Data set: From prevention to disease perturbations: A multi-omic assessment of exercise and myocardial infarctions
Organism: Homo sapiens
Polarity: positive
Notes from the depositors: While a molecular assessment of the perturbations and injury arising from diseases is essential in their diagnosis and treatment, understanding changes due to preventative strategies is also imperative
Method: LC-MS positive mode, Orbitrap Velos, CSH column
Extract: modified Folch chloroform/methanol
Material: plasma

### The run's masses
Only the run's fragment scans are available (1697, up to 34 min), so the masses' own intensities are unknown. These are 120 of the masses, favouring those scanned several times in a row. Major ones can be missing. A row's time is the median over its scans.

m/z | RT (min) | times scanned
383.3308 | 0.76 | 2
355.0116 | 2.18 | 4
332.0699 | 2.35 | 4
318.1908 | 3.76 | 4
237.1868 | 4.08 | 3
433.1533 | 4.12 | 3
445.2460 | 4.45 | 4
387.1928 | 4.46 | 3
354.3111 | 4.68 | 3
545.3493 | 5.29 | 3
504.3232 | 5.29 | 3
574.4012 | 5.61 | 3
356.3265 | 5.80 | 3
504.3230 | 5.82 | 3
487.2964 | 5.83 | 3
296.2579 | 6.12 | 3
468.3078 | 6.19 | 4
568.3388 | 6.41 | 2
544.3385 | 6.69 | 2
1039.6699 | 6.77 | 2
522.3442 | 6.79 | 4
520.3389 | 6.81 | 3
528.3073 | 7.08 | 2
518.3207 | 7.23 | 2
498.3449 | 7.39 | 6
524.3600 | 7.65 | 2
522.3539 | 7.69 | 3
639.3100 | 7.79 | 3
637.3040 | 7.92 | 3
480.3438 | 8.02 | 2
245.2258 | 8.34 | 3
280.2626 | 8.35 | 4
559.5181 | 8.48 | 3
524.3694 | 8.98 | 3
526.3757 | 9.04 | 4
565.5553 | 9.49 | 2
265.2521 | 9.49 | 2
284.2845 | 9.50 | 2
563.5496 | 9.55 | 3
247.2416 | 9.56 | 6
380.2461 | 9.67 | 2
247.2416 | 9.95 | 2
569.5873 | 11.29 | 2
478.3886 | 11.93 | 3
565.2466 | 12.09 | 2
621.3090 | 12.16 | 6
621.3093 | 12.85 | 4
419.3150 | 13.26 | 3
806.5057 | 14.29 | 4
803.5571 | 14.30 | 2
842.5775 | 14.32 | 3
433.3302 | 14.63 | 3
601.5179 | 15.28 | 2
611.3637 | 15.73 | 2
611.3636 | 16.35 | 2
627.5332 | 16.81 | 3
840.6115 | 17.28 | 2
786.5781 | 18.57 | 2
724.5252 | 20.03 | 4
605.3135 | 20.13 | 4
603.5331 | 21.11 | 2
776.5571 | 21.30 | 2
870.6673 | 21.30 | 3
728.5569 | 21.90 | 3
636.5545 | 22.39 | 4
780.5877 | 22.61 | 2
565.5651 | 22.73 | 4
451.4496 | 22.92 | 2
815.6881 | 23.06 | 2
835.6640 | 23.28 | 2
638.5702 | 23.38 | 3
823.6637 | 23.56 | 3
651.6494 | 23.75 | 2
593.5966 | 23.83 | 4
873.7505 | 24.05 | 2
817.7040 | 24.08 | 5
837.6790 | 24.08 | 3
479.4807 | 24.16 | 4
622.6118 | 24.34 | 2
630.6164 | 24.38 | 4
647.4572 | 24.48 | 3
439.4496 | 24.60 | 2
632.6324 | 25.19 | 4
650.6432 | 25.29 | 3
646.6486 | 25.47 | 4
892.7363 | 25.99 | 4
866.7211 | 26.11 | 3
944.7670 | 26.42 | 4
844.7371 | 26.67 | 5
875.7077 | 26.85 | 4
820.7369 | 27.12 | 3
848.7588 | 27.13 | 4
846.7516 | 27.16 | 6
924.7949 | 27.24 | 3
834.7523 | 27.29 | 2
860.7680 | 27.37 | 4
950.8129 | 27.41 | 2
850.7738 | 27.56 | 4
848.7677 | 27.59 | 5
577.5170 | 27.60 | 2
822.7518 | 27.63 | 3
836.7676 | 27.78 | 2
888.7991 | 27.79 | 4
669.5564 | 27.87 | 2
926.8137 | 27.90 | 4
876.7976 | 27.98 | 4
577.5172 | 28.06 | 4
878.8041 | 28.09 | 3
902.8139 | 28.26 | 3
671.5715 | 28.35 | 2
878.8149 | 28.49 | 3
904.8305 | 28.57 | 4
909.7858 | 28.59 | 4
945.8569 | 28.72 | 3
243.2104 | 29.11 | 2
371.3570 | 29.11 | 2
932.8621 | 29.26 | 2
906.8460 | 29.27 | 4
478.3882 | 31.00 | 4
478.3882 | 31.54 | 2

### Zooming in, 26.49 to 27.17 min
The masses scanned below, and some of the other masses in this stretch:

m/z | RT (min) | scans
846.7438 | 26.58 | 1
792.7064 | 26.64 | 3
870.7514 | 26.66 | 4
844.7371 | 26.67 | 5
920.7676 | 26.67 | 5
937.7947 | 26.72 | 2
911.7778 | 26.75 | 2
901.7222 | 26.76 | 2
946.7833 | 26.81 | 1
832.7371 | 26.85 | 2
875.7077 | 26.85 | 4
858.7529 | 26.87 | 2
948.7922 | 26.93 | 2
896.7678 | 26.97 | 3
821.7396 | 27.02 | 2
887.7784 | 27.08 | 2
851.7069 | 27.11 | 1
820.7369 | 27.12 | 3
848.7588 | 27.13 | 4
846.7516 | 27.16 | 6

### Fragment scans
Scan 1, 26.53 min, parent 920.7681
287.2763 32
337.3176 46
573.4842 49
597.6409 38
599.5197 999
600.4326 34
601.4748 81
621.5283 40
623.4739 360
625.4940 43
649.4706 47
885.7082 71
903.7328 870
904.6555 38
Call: Tentative composition C59H102NO6+. This scan alone may not settle the call.

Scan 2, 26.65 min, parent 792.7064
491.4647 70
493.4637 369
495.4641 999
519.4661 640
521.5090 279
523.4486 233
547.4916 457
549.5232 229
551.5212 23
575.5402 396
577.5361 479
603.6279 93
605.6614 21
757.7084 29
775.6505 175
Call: Tentative composition C49H94NO6+. (p = 0.73)

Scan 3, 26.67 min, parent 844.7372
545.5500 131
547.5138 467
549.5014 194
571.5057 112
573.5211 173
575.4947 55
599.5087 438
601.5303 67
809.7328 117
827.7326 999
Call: Composition C53H98NO6+; not identified further. This scan alone may not settle the call.

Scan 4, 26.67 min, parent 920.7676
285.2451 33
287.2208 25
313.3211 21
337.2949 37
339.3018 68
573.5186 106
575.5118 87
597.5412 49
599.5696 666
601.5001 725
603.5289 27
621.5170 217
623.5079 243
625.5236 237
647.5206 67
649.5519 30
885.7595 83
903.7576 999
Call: Tentative composition C59H102NO6+. Some main peaks are unassigned, so the spectrum may be mixed.

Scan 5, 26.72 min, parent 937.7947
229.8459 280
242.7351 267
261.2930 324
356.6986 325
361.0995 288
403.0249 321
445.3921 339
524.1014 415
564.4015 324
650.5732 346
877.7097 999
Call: Tentative composition C59H105N2O6+. Another ion of the same compound would help confirm this.

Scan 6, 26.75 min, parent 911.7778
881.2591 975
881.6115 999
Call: Composition C57H103N2O6+; not identified further. Another ion of the same compound would help confirm this.

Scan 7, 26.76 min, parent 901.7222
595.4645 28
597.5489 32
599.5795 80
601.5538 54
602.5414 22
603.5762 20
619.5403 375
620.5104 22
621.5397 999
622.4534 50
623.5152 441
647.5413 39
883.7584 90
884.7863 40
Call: Composition C57H98NaO6+; not identified further. This scan alone may not settle the call.

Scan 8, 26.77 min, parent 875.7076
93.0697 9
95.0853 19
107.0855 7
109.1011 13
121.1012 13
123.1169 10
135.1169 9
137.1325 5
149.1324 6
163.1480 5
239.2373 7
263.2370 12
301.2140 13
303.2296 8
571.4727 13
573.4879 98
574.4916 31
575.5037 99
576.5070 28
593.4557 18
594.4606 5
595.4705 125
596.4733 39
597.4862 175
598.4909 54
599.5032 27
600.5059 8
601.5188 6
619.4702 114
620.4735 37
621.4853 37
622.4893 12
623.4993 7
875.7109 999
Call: Likely formula C55H96O6 ([M+Na]+, ion C55H96NaO6+). (p = 0.98) Class: Glycerolipids.

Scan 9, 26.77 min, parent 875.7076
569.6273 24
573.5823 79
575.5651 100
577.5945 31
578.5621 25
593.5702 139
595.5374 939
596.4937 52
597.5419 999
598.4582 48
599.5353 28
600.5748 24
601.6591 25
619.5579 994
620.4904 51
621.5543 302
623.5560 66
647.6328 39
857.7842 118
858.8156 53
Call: Composition C55H96NaO6+; not identified further. This scan alone may not settle the call.

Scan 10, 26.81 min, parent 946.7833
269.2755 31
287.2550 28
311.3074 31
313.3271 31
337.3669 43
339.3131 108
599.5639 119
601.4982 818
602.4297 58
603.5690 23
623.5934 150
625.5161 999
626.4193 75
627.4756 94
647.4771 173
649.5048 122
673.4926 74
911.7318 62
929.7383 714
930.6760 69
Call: Likely formula C61H100O6 ([M+NH4]+, ion C61H104NO6+). (p = 0.98) Class: Glycerolipids.

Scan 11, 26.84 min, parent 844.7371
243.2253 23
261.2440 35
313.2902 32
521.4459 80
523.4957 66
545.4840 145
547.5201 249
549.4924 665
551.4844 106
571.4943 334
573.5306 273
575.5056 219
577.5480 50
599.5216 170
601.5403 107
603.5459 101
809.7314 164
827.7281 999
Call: Composition C53H98NO6+; not identified further. This scan alone may not settle the call.

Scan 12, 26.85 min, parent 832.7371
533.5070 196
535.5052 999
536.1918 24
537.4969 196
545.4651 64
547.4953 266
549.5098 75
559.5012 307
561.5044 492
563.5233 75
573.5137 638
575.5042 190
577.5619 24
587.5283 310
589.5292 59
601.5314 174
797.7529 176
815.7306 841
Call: Composition C52H98NO6+; not identified further. This scan alone may not settle the call.

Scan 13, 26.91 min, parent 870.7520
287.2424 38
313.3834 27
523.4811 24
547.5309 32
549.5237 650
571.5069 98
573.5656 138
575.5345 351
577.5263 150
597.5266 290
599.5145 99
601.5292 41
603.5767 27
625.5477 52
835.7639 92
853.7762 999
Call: Composition C55H100NO6+; not identified further. This scan alone may not settle the call.

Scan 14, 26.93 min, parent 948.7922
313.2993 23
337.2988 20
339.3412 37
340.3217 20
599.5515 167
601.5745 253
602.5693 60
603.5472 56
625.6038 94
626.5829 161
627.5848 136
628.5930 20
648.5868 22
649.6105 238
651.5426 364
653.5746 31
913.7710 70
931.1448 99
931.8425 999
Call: Tentative composition C61H104NO6+. What was isolated is the M+2 isotope of that ion.

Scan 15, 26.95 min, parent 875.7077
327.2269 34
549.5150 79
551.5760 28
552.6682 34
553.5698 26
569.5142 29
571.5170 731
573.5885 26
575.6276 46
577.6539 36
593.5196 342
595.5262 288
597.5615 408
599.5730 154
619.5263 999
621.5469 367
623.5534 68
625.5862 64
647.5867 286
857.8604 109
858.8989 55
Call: Likely formula C55H96O6 ([M+Na]+, ion C55H96NaO6+). (p = 0.89) Class: Glycerolipids. This scan alone may not settle the call.

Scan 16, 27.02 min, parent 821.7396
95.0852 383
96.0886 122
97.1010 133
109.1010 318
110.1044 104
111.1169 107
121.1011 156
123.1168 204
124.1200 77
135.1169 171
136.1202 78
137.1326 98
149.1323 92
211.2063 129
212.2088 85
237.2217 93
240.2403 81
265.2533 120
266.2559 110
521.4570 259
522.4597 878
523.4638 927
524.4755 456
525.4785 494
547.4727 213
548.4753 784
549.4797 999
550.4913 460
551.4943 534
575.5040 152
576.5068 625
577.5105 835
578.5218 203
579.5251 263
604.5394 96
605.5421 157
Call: Tentative composition C51H98NO6+. What was isolated is the M+1 isotope of that ion.

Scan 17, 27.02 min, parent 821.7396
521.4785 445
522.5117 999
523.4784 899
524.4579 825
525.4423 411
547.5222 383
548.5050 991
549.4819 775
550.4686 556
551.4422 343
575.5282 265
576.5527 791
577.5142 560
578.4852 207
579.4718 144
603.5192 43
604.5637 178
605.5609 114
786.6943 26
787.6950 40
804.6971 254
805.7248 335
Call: Tentative composition C51H98NO6+. What was isolated is the M+1 isotope of that ion.

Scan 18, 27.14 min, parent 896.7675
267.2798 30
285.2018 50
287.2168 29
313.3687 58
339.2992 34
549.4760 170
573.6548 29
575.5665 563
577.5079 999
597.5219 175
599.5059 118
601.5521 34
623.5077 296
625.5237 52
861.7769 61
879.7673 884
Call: Composition C57H102NO6+; not identified further. (p = 1.00) Class: Glycerolipids.

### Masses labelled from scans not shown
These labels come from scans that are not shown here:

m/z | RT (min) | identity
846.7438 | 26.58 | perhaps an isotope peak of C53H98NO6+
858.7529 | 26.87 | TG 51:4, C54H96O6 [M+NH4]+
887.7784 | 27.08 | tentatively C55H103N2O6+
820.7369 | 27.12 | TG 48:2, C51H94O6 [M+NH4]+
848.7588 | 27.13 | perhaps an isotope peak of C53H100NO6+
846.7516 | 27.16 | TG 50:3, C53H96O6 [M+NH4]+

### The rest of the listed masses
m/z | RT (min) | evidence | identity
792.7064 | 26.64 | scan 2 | tentatively C49H94NO6+
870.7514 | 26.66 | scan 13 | probably C55H100NO6+
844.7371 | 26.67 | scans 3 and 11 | probably C53H98NO6+
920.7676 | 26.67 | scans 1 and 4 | tentatively C59H102NO6+
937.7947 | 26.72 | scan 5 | tentatively C59H105N2O6+
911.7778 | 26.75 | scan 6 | probably C57H103N2O6+
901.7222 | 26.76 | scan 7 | probably C57H98NaO6+
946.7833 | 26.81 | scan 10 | probably C61H100O6 [M+NH4]+
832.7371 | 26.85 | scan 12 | probably C52H98NO6+
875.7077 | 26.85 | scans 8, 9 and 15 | probably C55H96O6 [M+Na]+
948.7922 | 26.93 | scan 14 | perhaps an isotope peak of C61H104NO6+
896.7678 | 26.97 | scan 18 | C57H102NO6+
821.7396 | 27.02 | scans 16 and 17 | perhaps an isotope peak of C51H98NO6+
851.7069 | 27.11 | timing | probably [M+Na]+ of the molecule that gives 846.7516 (TG 50:3)

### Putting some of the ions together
- At 27.16 min, 2 masses probably come from one molecule, TG 50:3 (C53H96O6): 846.7516 [M+NH4]+ and 851.7069 [M+Na]+.